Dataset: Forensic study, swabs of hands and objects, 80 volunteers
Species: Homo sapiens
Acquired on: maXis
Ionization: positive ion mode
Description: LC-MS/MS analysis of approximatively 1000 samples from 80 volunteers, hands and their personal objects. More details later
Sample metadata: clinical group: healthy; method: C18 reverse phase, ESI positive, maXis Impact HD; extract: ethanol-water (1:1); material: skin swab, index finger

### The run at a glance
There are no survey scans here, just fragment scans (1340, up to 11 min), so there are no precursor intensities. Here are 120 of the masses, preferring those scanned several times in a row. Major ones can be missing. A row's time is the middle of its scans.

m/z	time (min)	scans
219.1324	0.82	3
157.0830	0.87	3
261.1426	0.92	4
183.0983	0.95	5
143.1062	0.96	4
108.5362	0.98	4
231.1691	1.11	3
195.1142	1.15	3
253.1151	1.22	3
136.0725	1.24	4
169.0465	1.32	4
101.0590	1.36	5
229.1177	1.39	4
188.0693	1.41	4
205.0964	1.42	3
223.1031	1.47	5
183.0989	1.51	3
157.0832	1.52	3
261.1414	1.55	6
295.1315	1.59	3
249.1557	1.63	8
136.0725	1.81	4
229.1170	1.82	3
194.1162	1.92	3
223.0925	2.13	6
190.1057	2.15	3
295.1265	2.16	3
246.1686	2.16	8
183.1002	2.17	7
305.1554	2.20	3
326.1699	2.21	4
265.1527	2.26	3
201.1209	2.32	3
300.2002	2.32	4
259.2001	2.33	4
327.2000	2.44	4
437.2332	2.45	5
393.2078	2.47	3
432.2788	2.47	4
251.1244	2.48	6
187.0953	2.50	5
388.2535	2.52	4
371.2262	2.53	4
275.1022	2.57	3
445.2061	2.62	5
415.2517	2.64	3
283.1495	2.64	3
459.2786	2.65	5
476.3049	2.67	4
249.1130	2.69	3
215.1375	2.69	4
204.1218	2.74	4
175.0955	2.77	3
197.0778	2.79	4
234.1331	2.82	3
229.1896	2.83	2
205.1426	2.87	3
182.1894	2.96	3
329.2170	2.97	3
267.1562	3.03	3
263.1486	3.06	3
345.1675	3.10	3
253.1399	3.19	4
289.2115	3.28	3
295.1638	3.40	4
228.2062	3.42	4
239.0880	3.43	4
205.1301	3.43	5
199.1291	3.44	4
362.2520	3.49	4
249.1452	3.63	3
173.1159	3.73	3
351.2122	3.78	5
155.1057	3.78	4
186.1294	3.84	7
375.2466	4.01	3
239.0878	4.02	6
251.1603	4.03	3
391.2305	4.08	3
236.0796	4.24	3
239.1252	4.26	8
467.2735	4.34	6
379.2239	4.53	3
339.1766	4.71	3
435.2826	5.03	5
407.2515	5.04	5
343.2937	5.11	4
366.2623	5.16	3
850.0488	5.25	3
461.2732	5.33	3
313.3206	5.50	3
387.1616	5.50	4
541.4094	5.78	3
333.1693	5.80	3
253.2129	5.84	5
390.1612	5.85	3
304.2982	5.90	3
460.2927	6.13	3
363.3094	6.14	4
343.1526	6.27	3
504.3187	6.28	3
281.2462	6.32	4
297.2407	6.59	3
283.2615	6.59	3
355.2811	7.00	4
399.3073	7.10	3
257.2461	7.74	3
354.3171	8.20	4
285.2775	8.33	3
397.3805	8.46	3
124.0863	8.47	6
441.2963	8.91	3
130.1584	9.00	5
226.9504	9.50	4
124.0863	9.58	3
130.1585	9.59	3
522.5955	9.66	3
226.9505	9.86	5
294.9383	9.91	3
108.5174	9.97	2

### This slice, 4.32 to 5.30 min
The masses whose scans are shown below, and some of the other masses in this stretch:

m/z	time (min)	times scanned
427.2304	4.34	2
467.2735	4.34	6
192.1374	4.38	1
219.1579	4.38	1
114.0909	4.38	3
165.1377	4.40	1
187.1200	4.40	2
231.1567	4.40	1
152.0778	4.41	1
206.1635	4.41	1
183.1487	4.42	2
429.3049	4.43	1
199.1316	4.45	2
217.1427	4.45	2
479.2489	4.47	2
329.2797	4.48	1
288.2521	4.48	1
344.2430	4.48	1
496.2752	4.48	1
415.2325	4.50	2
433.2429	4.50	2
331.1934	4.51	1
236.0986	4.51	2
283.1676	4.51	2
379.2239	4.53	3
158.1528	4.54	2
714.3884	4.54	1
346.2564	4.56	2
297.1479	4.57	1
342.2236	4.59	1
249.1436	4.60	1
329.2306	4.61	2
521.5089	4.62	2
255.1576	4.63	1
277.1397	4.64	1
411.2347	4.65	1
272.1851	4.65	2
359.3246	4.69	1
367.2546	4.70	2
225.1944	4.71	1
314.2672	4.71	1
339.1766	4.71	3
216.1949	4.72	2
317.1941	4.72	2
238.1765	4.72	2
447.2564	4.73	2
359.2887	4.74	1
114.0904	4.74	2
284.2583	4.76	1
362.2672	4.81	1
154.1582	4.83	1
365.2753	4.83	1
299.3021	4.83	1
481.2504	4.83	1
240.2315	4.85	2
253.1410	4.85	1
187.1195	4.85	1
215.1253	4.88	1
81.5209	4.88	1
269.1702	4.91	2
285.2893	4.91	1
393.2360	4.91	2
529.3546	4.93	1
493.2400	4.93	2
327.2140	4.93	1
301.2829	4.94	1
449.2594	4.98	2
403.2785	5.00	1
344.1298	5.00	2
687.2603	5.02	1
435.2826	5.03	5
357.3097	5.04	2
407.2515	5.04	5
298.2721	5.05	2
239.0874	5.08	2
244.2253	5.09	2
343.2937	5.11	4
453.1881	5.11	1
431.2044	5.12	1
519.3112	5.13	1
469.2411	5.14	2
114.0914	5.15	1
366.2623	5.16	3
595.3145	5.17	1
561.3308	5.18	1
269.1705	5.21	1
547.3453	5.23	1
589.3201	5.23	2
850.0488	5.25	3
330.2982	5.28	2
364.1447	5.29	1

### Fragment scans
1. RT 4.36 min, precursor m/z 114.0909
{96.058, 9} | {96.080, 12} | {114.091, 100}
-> Likely formula C6H11NO ([M+H]+, ion C6H12NO+). A better scan would help confirm this.
Chance of each structure for C6H11NO [M+H]+: 8-oxa-3-azabicyclo[3.2.1]octane, C1CC2CNCC1O2, p=16%; 4-aminocyclohex-3-en-1-ol, NC1=CCC(O)CC1, p=7%; 3-aminocyclohex-3-en-1-ol, NC1=CCCC(O)C1, p=3%; something else, p=74%

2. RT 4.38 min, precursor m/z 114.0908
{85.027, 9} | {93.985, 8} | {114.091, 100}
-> Best ion formula, uncertain: C6H12NO+. A better scan would help confirm this.

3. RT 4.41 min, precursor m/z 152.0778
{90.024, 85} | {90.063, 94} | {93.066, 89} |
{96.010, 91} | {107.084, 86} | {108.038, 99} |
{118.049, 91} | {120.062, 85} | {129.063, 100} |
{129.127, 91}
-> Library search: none. Formula: undetermined.

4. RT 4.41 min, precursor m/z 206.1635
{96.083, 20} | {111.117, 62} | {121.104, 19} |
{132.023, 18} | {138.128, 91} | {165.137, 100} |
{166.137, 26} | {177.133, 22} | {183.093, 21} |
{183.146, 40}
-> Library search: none. Formula: undetermined. Low-mass fragments fit 138.128 C9H16N+, 111.117 C8H15+.

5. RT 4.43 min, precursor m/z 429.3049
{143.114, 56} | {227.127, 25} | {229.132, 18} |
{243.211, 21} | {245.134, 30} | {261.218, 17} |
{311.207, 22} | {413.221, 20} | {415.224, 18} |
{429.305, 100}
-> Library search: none. Formula: undetermined.

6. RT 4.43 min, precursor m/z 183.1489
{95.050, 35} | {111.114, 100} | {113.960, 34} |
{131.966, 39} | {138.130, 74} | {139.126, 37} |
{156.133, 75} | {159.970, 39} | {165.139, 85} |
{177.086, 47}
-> Best ion formula, uncertain: C10H19N2O+. Some main peaks are unassigned, so the spectrum may be mixed.

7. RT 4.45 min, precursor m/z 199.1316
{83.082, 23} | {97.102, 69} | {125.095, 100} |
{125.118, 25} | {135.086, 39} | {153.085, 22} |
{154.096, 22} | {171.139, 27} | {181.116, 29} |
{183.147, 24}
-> Fragment formulas: 125.095 C8H13O+, 97.102 C7H13+. Likely formula C11H18O3 ([M+H]+, ion C11H19O3+). Some main peaks are unassigned, so the spectrum may be mixed.

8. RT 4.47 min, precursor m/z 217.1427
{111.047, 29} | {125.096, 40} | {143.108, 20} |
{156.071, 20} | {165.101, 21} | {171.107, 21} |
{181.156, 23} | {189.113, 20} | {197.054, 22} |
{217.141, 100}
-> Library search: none. Formula: undetermined. Precursor loses C2H4 to 189.113. Low-mass fragments fit 125.096 C8H13O+.

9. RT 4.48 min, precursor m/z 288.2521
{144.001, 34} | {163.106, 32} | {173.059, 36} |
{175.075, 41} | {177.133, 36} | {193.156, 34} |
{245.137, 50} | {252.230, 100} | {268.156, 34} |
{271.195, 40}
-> Best ion formula, uncertain: C16H34NO3+. Some main peaks are unassigned, so the spectrum may be mixed.

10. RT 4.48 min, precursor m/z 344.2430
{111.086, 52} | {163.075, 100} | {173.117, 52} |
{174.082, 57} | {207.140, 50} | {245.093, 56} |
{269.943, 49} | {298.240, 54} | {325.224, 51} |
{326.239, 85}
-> Peaks explained: 173.117 C9H17O3+, 163.075 C10H11O2+. Best ion formula, uncertain: C18H34NO5+. Some main peaks are unassigned, so the spectrum may be mixed.

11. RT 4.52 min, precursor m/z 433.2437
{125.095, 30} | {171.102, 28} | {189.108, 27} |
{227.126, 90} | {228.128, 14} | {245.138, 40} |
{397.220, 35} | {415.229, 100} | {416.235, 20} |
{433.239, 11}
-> Assigned ions: 415.229 C21H35O8+, 227.126 C12H19O4+. Best ion formula, uncertain: C21H37O9+.

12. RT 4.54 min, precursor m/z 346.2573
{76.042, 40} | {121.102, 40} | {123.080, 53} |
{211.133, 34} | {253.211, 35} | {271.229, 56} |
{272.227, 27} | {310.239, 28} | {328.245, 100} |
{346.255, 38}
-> Fragments: 328.245 C18H34NO4+, 123.080 C8H11O+. Best ion formula, uncertain: C18H36NO5+. Some main peaks are unassigned, so the spectrum may be mixed.

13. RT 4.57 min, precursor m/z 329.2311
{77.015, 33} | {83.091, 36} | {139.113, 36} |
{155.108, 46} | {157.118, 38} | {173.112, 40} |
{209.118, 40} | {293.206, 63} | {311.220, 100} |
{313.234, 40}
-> Best ion formula, uncertain: C18H33O5+. A better scan would help confirm this. Some main peaks are unassigned, so the spectrum may be mixed.

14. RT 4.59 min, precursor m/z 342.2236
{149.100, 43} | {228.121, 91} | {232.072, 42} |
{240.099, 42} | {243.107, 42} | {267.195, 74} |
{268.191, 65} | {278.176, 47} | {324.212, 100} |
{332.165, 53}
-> Best ion formula, uncertain: C18H32NO5+. A better scan would help confirm this. Some main peaks are unassigned, so the spectrum may be mixed.

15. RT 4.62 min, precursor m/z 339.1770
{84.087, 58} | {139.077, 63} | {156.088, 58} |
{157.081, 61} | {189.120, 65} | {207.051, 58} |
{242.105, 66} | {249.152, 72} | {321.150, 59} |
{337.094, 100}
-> Best ion formula, uncertain: C16H28NaO6+. This ion alone may not settle the call. Some main peaks are unassigned, so the spectrum may be mixed.

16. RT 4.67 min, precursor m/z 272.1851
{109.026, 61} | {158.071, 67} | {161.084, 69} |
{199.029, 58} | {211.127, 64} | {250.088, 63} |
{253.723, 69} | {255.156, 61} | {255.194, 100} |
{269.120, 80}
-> Best ion formula, uncertain: C14H26NO4+. A better scan would help confirm this. Some main peaks are unassigned, so the spectrum may be mixed.

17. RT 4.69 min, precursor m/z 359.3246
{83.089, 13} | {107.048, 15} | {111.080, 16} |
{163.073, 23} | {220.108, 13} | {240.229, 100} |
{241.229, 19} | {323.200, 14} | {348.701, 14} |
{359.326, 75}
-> Best ion formula, uncertain: C20H43N2O3+. A better scan would help confirm this. Some main peaks are unassigned, so the spectrum may be mixed.

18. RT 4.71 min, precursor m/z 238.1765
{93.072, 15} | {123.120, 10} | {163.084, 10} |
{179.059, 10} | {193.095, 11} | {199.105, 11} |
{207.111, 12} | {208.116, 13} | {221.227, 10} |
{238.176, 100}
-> The ion is C12H25NNaO2+. This ion alone may not settle the call.

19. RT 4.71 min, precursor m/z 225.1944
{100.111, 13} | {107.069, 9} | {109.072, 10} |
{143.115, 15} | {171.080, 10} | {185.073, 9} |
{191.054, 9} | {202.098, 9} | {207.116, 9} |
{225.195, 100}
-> Best ion formula, uncertain: C13H25N2O+.

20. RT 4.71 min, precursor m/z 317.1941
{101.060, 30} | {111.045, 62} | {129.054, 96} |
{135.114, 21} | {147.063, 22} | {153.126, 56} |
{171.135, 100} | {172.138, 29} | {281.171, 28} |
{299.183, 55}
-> Likely formula C16H28O6 ([M+H]+, ion C16H29O6+). Some main peaks are unassigned, so the spectrum may be mixed.

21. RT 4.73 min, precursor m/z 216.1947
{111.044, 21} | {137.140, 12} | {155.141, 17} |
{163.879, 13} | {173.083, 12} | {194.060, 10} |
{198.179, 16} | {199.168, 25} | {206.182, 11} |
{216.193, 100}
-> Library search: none. Formula: undetermined. Precursor loses NH3 to 199.168.

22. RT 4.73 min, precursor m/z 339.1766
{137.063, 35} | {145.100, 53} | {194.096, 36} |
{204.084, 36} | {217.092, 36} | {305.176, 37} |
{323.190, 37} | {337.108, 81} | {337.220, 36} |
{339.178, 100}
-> Comes out with scan 20, and the two masses fit one molecule, C16H28O6, as [M+H]+ there and [M+Na]+ here. So this ion is probably C16H28NaO6+.

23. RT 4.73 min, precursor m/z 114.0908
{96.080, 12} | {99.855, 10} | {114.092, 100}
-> The ion is C6H12NO+. A better scan would help confirm this.

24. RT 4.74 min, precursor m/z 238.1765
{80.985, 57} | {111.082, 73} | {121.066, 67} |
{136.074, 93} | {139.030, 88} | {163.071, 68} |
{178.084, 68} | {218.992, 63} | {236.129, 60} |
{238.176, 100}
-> The ion is C12H25NNaO2+. This ion alone may not settle the call.

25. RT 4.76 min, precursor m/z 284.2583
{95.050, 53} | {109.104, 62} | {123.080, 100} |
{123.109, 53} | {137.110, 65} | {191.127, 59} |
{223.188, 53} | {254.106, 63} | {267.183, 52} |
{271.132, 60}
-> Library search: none. Formula: undetermined.

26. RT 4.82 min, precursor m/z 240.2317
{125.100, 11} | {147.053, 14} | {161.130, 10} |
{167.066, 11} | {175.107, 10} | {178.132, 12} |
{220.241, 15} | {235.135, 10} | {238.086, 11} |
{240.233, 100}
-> Best ion formula, uncertain: C15H30NO+. A better scan would help confirm this.

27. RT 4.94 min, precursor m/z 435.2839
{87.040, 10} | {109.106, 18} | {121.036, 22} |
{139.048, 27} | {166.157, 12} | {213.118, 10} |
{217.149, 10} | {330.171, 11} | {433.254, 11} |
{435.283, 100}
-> Best ion formula, uncertain: C24H39N2O5+.

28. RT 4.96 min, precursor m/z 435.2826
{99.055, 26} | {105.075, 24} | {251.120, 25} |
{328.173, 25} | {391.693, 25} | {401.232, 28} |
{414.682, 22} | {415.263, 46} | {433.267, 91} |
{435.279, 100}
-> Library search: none. Formula: undetermined. Low-mass fragments fit 99.055 C4H7N2O+.

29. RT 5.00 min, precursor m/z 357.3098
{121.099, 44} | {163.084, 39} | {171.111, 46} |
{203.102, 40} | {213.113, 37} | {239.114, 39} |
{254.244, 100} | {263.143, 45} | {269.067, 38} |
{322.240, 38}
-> Best ion formula, uncertain: C20H41N2O3+. Some main peaks are unassigned, so the spectrum may be mixed.

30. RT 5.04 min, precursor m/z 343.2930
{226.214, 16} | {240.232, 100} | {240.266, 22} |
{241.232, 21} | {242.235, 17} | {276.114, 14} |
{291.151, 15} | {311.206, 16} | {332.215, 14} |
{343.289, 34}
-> Best ion formula, uncertain: C19H39N2O3+. A better scan would help confirm this.

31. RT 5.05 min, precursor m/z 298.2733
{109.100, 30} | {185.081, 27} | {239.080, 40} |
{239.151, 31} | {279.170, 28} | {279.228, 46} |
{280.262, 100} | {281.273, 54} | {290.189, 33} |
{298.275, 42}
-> Peaks explained: 280.262 C18H34NO+, 109.100 C8H13+. The ion is C18H36NO2+. Some main peaks are unassigned, so the spectrum may be mixed.

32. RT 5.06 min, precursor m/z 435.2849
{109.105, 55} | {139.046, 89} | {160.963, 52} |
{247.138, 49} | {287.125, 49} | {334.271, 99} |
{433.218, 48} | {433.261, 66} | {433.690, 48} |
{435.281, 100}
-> Best ion formula, uncertain: C24H39N2O5+. A better scan would help confirm this. Some main peaks are unassigned, so the spectrum may be mixed.

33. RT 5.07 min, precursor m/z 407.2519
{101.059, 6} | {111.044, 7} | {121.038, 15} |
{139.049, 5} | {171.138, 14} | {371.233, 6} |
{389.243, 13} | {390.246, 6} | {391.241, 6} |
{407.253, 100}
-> Assigned product ions: 389.243 C22H33N2O4+, 171.138 C10H19O2+, 111.044 C6H7O2+. Best ion formula, uncertain: C22H35N2O5+.

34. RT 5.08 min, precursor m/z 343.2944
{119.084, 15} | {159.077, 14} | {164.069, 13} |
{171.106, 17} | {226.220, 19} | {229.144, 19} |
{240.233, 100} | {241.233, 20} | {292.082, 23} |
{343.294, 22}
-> Best ion formula, uncertain: C19H39N2O3+.

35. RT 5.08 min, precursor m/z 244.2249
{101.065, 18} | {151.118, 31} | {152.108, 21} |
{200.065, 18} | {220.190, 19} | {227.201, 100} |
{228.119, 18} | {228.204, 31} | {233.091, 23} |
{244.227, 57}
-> Best ion formula, uncertain: C14H30NO2+. A better scan would help confirm this. Some main peaks are unassigned, so the spectrum may be mixed.

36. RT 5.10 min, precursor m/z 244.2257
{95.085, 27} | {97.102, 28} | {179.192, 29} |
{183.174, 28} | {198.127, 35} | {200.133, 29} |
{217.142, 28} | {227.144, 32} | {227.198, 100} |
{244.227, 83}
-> Assigned ions: 183.174 C12H23O+, 97.102 C7H13+, 95.085 C7H11+. Best ion formula, uncertain: C14H30NO2+.

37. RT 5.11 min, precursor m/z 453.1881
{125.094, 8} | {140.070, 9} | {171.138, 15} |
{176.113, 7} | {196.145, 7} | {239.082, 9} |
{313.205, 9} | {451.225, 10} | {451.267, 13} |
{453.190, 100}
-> Best ion formula, uncertain: C24H30NaO7+. This ion alone may not settle the call.

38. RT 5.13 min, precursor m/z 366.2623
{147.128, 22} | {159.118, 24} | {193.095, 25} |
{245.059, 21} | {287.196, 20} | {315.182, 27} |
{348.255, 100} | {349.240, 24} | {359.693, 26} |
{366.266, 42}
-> Best ion formula, uncertain: C21H36NO4+. Some main peaks are unassigned, so the spectrum may be mixed.

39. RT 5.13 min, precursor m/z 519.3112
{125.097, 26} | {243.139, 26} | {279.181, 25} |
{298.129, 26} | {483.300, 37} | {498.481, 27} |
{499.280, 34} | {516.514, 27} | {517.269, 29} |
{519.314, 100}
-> Best ion formula, uncertain: C24H48NaO10+. This ion alone may not settle the call. Some main peaks are unassigned, so the spectrum may be mixed.

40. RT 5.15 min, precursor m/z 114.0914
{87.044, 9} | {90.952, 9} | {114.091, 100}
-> The ion is C6H12NO+. A better scan would help confirm this.

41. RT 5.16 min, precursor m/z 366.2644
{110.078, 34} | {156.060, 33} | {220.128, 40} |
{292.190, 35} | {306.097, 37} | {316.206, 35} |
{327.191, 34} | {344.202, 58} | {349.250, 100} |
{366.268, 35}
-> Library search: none. Formula: undetermined.

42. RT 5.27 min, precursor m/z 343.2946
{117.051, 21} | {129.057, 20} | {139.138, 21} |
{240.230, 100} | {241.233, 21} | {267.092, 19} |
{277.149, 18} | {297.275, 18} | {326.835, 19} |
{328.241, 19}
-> Best ion formula, uncertain: C19H39N2O3+. Some main peaks are unassigned, so the spectrum may be mixed.

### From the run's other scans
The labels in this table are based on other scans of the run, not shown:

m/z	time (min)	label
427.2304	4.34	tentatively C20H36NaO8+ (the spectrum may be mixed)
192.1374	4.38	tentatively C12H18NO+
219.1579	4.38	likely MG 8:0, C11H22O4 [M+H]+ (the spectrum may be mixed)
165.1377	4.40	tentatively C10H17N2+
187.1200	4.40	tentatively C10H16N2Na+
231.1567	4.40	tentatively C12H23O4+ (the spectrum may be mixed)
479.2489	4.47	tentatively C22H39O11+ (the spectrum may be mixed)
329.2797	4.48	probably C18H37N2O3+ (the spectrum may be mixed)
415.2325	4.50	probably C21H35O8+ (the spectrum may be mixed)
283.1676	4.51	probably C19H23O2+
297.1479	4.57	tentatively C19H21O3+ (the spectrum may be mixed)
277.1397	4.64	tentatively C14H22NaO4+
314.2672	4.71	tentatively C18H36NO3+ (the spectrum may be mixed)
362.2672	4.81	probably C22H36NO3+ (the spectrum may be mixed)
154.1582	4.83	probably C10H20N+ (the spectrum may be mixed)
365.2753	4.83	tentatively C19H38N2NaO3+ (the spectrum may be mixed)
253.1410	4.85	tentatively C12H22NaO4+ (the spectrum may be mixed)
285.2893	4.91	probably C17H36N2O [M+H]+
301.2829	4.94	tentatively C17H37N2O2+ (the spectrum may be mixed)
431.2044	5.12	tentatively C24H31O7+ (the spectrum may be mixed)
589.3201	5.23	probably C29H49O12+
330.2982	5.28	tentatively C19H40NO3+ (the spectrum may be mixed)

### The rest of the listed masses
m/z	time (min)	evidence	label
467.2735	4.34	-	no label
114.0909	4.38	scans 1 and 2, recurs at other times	probably C6H11NO [M+H]+ (perhaps background, or a peak's tail)
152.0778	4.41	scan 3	no label
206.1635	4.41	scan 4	no label
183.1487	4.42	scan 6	tentatively C10H19N2O+ (the spectrum may be mixed)
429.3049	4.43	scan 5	no label
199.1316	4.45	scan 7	probably C11H18O3 [M+H]+ (the spectrum may be mixed)
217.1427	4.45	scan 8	no label
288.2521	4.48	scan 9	tentatively C16H34NO3+ (the spectrum may be mixed)
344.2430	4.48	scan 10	tentatively C18H34NO5+ (the spectrum may be mixed)
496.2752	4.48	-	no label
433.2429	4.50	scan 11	tentatively C21H37O9+
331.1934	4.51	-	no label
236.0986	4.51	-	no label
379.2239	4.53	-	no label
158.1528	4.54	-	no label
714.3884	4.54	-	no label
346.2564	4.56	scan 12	tentatively C18H36NO5+ (the spectrum may be mixed)
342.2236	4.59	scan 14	tentatively C18H32NO5+ (the spectrum may be mixed)
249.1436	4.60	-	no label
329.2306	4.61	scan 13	tentatively C18H33O5+ (the spectrum may be mixed)
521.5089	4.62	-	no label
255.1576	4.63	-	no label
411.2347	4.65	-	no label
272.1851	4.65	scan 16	tentatively C14H26NO4+ (the spectrum may be mixed)
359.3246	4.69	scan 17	tentatively C20H43N2O3+ (the spectrum may be mixed)
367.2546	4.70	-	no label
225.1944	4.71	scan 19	tentatively C13H25N2O+
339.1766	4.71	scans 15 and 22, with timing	probably [M+Na]+ of the molecule that gives 317.1941 (C16H28O6)
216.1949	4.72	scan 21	no label
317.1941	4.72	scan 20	probably C16H28O6 [M+H]+ (the spectrum may be mixed)
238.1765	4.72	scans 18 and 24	probably C12H25NNaO2+
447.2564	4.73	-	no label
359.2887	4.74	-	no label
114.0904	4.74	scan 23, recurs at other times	probably C6H12NO+ (perhaps background, or a peak's tail)
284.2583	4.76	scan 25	no label
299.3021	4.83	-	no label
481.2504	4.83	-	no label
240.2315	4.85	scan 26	tentatively C15H30NO+
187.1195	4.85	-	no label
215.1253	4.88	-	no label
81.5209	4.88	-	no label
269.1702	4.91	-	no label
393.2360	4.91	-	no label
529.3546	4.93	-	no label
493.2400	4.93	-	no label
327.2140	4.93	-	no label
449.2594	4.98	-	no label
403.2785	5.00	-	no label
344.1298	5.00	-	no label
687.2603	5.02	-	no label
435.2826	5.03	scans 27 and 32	tentatively C24H39N2O5+
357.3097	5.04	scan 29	tentatively C20H41N2O3+ (the spectrum may be mixed)
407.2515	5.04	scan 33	tentatively C22H35N2O5+
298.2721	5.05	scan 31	probably C18H36NO2+ (the spectrum may be mixed)
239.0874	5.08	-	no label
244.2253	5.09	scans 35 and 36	tentatively C14H30NO2+ (the spectrum may be mixed)
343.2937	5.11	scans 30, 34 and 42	tentatively C19H39N2O3+
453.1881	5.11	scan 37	tentatively C24H30NaO7+
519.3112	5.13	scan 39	tentatively C24H48NaO10+ (the spectrum may be mixed)
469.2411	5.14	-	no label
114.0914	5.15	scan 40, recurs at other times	probably C6H12NO+ (perhaps background, or a peak's tail)
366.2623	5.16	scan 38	tentatively C21H36NO4+ (the spectrum may be mixed)
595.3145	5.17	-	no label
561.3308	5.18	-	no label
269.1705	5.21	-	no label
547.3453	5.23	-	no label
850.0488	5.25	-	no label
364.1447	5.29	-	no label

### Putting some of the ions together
- At 4.72 min, 2 masses probably come from one molecule, C16H28O6: 317.1941 [M+H]+ and 339.1766 [M+Na]+.